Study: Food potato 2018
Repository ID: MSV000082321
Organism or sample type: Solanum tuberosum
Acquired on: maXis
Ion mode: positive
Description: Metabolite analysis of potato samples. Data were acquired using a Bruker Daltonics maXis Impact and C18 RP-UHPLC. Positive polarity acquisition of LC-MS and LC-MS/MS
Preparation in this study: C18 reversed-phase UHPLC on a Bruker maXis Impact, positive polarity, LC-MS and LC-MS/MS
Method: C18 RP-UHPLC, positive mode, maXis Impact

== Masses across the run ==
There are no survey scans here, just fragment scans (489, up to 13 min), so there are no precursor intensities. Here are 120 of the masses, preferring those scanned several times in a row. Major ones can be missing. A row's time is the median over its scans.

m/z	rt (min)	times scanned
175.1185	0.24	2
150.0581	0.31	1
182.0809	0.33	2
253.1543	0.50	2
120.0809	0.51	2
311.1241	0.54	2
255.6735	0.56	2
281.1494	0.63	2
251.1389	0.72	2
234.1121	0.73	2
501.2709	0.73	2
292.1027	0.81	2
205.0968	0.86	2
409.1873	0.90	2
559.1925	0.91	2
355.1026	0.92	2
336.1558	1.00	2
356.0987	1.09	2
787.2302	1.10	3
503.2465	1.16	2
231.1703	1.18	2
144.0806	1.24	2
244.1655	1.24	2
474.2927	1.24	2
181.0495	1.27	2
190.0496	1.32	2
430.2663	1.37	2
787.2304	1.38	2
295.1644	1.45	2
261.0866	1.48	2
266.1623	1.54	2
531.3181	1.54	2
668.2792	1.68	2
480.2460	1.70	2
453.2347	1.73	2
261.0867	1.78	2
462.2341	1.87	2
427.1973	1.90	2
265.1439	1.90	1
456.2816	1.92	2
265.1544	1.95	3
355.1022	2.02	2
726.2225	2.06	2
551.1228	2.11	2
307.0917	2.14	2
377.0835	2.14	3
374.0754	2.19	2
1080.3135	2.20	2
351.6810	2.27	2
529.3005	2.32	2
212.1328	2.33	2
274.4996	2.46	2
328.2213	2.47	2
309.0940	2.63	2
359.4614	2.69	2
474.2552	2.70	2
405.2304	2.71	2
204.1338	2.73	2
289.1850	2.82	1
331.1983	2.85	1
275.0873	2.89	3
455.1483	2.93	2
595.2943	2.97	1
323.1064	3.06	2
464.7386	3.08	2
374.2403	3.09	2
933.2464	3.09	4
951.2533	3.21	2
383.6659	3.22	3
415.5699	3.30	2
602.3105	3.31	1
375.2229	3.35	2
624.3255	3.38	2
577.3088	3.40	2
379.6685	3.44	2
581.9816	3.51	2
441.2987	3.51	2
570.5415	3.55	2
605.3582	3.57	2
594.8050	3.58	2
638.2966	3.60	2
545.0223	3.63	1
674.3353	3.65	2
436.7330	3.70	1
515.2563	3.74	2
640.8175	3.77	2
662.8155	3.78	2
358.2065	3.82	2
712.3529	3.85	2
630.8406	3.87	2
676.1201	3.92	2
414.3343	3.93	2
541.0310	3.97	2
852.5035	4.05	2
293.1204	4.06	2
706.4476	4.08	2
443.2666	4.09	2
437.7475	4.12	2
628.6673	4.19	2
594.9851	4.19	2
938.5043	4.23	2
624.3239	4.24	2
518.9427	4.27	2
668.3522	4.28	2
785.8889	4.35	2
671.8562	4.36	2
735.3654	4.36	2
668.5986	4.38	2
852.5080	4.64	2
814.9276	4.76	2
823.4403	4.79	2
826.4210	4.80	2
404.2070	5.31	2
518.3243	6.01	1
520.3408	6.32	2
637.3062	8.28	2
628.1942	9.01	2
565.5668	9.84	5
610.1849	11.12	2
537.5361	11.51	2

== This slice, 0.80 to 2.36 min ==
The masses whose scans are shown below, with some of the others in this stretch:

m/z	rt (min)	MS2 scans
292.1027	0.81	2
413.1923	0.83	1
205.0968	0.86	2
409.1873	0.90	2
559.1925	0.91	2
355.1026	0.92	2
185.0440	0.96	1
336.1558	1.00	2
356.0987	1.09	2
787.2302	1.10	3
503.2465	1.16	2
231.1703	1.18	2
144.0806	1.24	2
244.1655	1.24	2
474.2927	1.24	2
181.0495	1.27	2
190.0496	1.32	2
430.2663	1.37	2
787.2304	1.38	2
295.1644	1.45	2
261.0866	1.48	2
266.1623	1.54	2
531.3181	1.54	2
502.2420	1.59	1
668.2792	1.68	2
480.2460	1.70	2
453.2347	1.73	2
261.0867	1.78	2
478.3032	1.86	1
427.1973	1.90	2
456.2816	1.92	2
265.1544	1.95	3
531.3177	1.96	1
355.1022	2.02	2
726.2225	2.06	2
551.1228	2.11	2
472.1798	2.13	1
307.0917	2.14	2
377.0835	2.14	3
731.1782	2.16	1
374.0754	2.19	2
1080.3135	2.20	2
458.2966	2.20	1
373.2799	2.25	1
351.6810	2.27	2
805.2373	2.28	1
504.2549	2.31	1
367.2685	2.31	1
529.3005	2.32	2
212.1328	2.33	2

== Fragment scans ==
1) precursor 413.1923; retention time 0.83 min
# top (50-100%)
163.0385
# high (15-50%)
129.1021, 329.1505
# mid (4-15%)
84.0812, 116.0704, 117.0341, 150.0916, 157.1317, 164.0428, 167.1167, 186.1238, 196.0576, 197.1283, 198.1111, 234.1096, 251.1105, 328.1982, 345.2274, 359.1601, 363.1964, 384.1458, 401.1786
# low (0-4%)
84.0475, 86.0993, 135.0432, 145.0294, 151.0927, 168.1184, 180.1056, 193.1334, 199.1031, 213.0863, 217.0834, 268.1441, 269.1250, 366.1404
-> Likely formula C19H28N2O8 ([M+H]+, ion C19H29N2O8+). A better scan would help confirm this. Confidence 0.80.
Candidates for C19H28N2O8 [M+H]+, with the chance of each:
O=C(C=Cc1ccc(O)c(O)c1)NCCCCNCC(=O)C(O)C(O)C(O)CO (in silico): 0.12
not listed: 0.88
Peak formulas, by exact mass:
359.1601 = C19H23N2O5+
329.1505 = C18H21N2O4+
198.1111 = C10H16NO3+
197.1283 = C10H17N2O2+
167.1167 = C9H15N2O+
163.0385 = C9H7O3+
150.0916 = C9H12NO+
117.0341 = C8H5O+
116.0704 = C5H10NO2+
84.0812 = C5H10N+

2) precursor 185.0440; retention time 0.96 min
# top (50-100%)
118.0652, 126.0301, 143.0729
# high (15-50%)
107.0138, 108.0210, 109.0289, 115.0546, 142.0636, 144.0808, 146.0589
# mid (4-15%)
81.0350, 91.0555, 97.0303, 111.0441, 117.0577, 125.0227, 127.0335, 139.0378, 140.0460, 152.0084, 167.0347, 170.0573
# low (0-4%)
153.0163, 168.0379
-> Tentatively 3-O-methylgallic acid, COc1cc(C(=O)O)cc(O)c1O or a related isomer (C8H8O5, [M+H]+).

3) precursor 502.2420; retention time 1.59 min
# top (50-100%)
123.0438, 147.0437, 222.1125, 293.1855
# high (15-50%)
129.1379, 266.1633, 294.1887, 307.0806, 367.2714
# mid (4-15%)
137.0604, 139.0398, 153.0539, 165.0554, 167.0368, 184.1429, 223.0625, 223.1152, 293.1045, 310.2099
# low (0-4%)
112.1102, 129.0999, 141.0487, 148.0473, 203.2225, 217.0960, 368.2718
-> Small ions: 139.0398 C7H7O3+, 137.0604 C8H9O2+, 129.1379 C7H17N2+.

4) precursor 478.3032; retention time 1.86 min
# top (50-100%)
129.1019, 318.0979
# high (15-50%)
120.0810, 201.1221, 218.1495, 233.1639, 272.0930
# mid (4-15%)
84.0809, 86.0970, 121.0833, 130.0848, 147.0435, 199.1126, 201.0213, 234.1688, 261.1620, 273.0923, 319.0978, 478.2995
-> Likely formula C24H39N5O5 ([M+H]+, ion C24H40N5O5+). Confidence 0.95. Class: Polypeptides.
Candidates for C24H39N5O5 [M+H]+, with the chance of each:
CCC(C)C(NC(=O)C(N)Cc1ccccc1)C(=O)NC(CCCCN)C(=O)NC(C)C(=O)O (in silico): 0.13
CC(C)CC(NC(=O)C(N)Cc1ccccc1)C(=O)NC(CCCCN)C(=O)NC(C)C(=O)O (in silico): 0.07
not listed: 0.80
Peak formulas, by exact mass:
478.2995 = C24H40N5O5+ (precursor)
261.1620 = C20H21+
233.1639 = C14H21N2O+
218.1495 = C9H20N3O3+
199.1126 = C14H15O+
147.0435 = C9H7O2+
86.0970 = C5H12N+
84.0809 = C5H10N+

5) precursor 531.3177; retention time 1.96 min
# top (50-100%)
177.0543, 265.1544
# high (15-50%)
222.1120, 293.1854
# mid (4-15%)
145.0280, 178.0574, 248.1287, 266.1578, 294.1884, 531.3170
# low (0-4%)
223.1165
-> Likely Kukoamine A, O=C(CCc1ccc(O)c(O)c1)NCCCNCCCCNCCCNC(=O)CCc1ccc(O)c(O)c1 (C28H42N4O6, [M+H]+). Confidence 0.71. Class: Phenols.
Candidates for C28H42N4O6 [M+H]+, with the chance of each:
Kukoamine A, O=C(CCc1ccc(O)c(O)c1)NCCCNCCCCNCCCNC(=O)CCc1ccc(O)c(O)c1: 0.71
Kukoamine B, NCCCN(CCCCNCCCNC(=O)CCc1ccc(O)c(O)c1)C(=O)CCc1ccc(O)c(O)c1: 0.17
not listed: 0.12
Peak formulas, by exact mass:
531.3170 = C28H43N4O6+ (precursor)
293.1854 = C16H25N2O3+ (piece *CCCCNCCCNC(=O)CCc1ccc(O)c(O)c1)
265.1544 = C14H21N2O3+ (piece *CCNCCCNC(=O)CCc1ccc(O)c(O)c1)
248.1287 = C14H18NO3+
222.1120 = C12H16NO3+ (piece *CCCNC(=O)CCc1ccc(O)c(O)c1)
177.0543 = C10H9O3+
145.0280 = C9H5O2+

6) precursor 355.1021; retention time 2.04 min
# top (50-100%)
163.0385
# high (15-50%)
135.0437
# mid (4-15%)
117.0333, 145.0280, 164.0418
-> Putatively Chlorogenic Acid (C16H18O9, [M+H]+): O=C(C=Cc1ccc(O)c(O)c1)OC1CC(O)(C(=O)O)CC(O)C1O The isomer Cryptochlorogenic acid (O=C(C=Cc1ccc(O)c(O)c1)OC1C(O)CC(O)(C(=O)O)CC1O) fits about as well. Compound class: Organic oxygen compounds / Organooxygen compounds.
Peak formulas, by exact mass:
163.0385 = C9H7O3+
145.0280 = C9H5O2+
135.0437 = C8H7O2+
117.0333 = C8H5O+

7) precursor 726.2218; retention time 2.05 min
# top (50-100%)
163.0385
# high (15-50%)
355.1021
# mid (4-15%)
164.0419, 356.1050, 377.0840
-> Appears at about the same time as scan 6, and together they fit one molecule, C16H18O9, as [M+H]+ there and [2M+NH4]+ here. So this ion is probably C32H40NO18+.
Peak formulas, by exact mass:
355.1021 = C16H19O9+
163.0385 = C9H7O3+

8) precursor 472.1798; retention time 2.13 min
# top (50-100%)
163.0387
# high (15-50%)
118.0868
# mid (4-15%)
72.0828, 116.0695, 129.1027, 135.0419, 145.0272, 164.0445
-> Composition C21H30NO11+; not identified further. Confidence 0.94.
Peak formulas, by exact mass:
163.0387 = C9H7O3+
118.0868 = C5H12NO2+
116.0695 = C5H10NO2+

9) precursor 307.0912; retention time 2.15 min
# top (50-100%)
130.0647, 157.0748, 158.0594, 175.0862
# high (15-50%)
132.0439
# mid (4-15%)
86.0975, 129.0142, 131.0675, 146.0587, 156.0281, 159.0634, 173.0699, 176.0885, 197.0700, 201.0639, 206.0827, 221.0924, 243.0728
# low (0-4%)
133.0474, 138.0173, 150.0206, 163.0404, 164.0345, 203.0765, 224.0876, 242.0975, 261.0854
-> Likely formula C14H14N2O6 ([M+H]+, ion C14H15N2O6+). Confidence 0.95.
Peak formulas, by exact mass:
221.0924 = C11H13N2O3+
197.0700 = C12H9N2O+
175.0862 = C10H11N2O+
173.0699 = C10H9N2O+
158.0594 = C10H8NO+
157.0748 = C10H9N2+
156.0281 = C6H6NO4+
132.0439 = C8H6NO+
130.0647 = C9H8N+

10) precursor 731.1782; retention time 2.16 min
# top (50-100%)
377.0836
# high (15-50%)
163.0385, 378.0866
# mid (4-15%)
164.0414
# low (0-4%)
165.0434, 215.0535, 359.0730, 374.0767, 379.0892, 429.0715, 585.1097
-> Composition C32H36NaO18+; not identified further. Confidence 1.00. Class: Organooxygen compounds.
Peak formulas, by exact mass:
377.0836 = C16H18NaO9+
163.0385 = C9H7O3+

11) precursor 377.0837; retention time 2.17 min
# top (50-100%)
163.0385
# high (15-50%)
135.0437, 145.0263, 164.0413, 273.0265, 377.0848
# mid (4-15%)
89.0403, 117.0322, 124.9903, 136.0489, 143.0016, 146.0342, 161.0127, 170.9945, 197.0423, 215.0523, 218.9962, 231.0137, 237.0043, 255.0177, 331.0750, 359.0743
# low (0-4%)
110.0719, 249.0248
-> [M+Na]+ of C16H18O9; best candidate, uncertain: Chlorogenic Acid, O=C(C=Cc1ccc(O)c(O)c1)OC1CC(O)(C(=O)O)CC(O)C1O. Confidence 0.55.
Candidates for C16H18O9 [M+Na]+, with the chance of each:
Chlorogenic Acid, O=C(C=Cc1ccc(O)c(O)c1)OC1CC(O)(C(=O)O)CC(O)C1O: 0.55
Cryptochlorogenic acid, O=C(C=Cc1ccc(O)c(O)c1)OC1C(O)CC(O)(C(=O)O)CC1O: 0.13
1-Caffeoylquinic acid, O=C(C=Cc1ccc(O)c(O)c1)OC1(C(=O)O)CC(O)C(O)C(O)C1: 0.05
not listed: 0.27
Peak formulas, by exact mass:
377.0848 = C16H18NaO9+ (precursor)
359.0743 = C16H16NaO8+
231.0137 = C8H7O8+
215.0523 = C7H12NaO6+
197.0423 = C7H10NaO5+
163.0385 = C9H7O3+
145.0263 = C7H6NaO2+
135.0437 = C8H7O2+

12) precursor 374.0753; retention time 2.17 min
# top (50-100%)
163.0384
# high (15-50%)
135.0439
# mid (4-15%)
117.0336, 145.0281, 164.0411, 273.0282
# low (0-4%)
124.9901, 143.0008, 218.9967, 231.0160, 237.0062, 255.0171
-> Unassigned.

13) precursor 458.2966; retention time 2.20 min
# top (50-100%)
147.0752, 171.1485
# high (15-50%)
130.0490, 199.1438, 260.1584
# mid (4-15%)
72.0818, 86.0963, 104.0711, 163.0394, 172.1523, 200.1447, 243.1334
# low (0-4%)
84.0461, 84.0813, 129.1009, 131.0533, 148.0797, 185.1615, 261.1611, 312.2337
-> Tentatively CCC(C)C(NC(=O)C(NC(=O)C(N)C(C)C)C(C)C)C(=O)NC(CCC(N)=O)C(=O)O or a related isomer (C21H39N5O6, [M+H]+). Confidence 0.52.
Peak formulas, by exact mass:
243.1334 = C11H19N2O4+
199.1438 = C10H19N2O2+
171.1485 = C9H19N2O+
163.0394 = C9H7O3+
130.0490 = C5H8NO3+
104.0711 = C4H10NO2+
86.0963 = C5H12N+

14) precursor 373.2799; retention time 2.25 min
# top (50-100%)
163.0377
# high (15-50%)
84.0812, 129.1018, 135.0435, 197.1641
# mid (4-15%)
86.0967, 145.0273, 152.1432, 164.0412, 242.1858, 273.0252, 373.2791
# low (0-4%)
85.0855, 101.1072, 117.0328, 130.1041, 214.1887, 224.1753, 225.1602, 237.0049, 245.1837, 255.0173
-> Likely formula C18H36N4O4 ([M+H]+, ion C18H37N4O4+).

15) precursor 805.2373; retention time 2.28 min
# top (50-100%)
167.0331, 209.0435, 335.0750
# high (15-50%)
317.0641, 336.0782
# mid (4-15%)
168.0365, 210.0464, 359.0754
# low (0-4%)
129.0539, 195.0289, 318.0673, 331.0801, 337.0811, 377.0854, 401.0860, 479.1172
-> Likely formula C34H44O22 ([M+H]+, ion C34H45O22+). Confidence 0.99. Class: Flavonoids.
Peak formulas, by exact mass:
359.0754 = C18H15O8+
335.0750 = C16H15O8+
317.0641 = C16H13O7+
209.0435 = C10H9O5+
167.0331 = C8H7O4+

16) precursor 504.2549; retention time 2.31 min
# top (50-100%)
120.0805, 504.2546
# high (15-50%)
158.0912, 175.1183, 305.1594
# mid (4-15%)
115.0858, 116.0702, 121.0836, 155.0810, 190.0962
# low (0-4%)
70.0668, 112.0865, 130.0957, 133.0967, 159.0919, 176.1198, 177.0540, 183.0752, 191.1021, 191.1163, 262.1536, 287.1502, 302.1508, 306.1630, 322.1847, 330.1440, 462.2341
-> Likely formula C23H33N7O6 ([M+H]+, ion C23H34N7O6+). Confidence 0.94.
Candidates for C23H33N7O6 [M+H]+, with the chance of each:
CC(NC(=O)C1CCC(=O)N1)C(=O)NC(Cc1ccccc1)C(=O)NC(CCCNC(=N)N)C(=O)O (in silico): 0.22
not listed: 0.78
Peak formulas, by exact mass:
504.2546 = C23H34N7O6+ (precursor)
305.1594 = C15H21N4O3+
175.1183 = C6H15N4O2+
155.0810 = C7H11N2O2+
116.0702 = C5H10NO2+
115.0858 = C5H11N2O+
112.0865 = C5H10N3+

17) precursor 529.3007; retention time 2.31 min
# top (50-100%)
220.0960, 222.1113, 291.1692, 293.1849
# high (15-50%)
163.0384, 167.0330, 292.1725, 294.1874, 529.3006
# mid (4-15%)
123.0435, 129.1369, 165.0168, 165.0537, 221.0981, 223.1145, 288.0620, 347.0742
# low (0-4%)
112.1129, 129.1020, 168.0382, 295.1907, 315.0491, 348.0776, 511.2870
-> Likely formula C28H40N4O6 ([M+H]+, ion C28H41N4O6+). Confidence 0.98. Class: Phenols.
Peak formulas, by exact mass:
529.3006 = C28H41N4O6+ (precursor)
293.1849 = C16H25N2O3+
291.1692 = C16H23N2O3+
288.0620 = C13H10N3O5+
222.1113 = C12H16NO3+
220.0960 = C12H14NO3+
167.0330 = C8H7O4+
165.0537 = C9H9O3+
163.0384 = C9H7O3+
123.0435 = C7H7O2+

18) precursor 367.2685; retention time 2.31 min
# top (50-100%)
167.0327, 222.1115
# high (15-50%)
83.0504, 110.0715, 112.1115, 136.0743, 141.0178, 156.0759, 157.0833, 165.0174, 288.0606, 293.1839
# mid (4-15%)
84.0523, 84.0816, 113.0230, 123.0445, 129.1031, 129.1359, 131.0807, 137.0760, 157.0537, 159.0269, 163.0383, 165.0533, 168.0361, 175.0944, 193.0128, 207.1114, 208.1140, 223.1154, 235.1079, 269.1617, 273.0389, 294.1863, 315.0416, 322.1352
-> Likely NCCCNCCCCNCCCNC(=O)CCc1ccc(O)c(O)c1 (C19H34N4O3, [M+H]+). Confidence 0.73.
Candidates for C19H34N4O3 [M+H]+, with the chance of each:
NCCCNCCCCNCCCNC(=O)CCc1ccc(O)c(O)c1: 0.73
not listed: 0.27
Peak formulas, by exact mass:
293.1839 = C16H25N2O3+ (piece *CCCCNCCCNC(=O)CCc1ccc(O)c(O)c1)
269.1617 = C12H21N4O3+
222.1115 = C12H16NO3+ (piece *CCCNC(=O)CCc1ccc(O)c(O)c1)
207.1114 = C11H15N2O2+
167.0327 = C6H5N3O3+•
163.0383 = C9H7O3+
156.0759 = C6H10N3O2+
141.0178 = C4H3N3O3+•
136.0743 = C6H8N4+•
131.0807 = C5H11N2O2+
123.0445 = C7H7O2+ (piece *Cc1ccc(O)c(O)c1)
113.0230 = C5H5O3+
112.1115 = C7H14N+
110.0715 = C5H8N3+
84.0816 = C5H10N+

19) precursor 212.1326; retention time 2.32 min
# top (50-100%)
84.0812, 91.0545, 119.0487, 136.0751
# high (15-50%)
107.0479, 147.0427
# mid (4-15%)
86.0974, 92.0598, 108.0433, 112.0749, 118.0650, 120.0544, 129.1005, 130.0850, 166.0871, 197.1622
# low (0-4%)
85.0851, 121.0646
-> Unknown.

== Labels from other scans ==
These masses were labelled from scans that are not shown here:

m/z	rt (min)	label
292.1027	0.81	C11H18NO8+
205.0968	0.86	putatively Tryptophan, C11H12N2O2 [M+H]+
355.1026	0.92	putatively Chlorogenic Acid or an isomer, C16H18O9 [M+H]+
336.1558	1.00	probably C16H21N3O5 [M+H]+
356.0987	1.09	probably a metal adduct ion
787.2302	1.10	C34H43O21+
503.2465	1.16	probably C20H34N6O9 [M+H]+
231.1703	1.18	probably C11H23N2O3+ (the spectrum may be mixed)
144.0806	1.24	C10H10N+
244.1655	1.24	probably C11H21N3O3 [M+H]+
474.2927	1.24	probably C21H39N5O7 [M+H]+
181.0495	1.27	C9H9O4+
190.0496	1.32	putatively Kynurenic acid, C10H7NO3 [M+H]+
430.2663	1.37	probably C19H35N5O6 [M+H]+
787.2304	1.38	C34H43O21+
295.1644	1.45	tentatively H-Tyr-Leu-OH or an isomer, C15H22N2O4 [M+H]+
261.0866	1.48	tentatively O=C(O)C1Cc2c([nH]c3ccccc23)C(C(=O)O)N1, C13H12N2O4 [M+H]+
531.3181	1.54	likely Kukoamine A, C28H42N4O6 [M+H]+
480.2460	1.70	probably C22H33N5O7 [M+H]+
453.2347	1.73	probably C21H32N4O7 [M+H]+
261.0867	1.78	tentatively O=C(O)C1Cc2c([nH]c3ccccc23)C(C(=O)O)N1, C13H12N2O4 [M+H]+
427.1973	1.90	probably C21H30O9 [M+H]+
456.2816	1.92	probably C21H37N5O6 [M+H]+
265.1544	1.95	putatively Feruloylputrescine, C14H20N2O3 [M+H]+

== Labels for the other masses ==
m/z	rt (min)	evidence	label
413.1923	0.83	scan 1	probably C19H28N2O8 [M+H]+
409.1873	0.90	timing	probably [2M+H]+ of the molecule that gives 205.0968 (putatively Tryptophan)
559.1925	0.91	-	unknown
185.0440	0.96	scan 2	tentatively 3-O-methylgallic acid or an isomer, C8H8O5 [M+H]+
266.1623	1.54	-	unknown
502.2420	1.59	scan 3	unknown
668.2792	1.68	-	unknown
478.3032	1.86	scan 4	probably C24H39N5O5 [M+H]+
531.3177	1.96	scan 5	likely Kukoamine A, C28H42N4O6 [M+H]+
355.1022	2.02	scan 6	putatively Chlorogenic Acid or an isomer, C16H18O9 [M+H]+
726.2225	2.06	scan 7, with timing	probably [2M+NH4]+ of the molecule that gives 355.1022 (putatively Chlorogenic Acid or an isomer)
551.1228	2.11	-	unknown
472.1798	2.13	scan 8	C21H30NO11+
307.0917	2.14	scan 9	probably C14H14N2O6 [M+H]+
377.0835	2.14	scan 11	tentatively Chlorogenic Acid, C16H18O9 [M+Na]+
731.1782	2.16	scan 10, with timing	probably [2M+Na]+ of the molecule that gives 377.0835 (tentatively Chlorogenic Acid)
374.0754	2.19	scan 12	unknown
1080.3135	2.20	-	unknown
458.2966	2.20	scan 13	tentatively CCC(C)C(NC(=O)C(NC(=O)C(N)C(C)C)C(C)C)C(=O)NC(CCC(N)=O)C(=O)O or an isomer, C21H39N5O6 [M+H]+
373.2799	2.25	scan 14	probably C18H36N4O4 [M+H]+
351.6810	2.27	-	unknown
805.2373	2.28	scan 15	probably C34H44O22 [M+H]+
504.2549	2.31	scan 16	probably C23H33N7O6 [M+H]+
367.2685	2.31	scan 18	likely NCCCNCCCCNCCCNC(=O)CCc1ccc(O)c(O)c1, C19H34N4O3 [M+H]+
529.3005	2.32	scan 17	probably C28H40N4O6 [M+H]+
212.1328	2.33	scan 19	unknown

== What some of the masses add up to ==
- At 0.86 min, 2 masses probably come from one molecule, putatively Tryptophan (C11H12N2O2): 205.0968 [M+H]+ and 409.1873 [2M+H]+.
- At 2.02 min, 2 masses probably come from one molecule, putatively Chlorogenic Acid or an isomer (C16H18O9): 355.1022 [M+H]+ and 726.2225 [2M+NH4]+.
- At 2.14 min, 2 masses probably come from one molecule, tentatively Chlorogenic Acid (C16H18O9): 377.0835 [M+Na]+ and 731.1782 [2M+Na]+.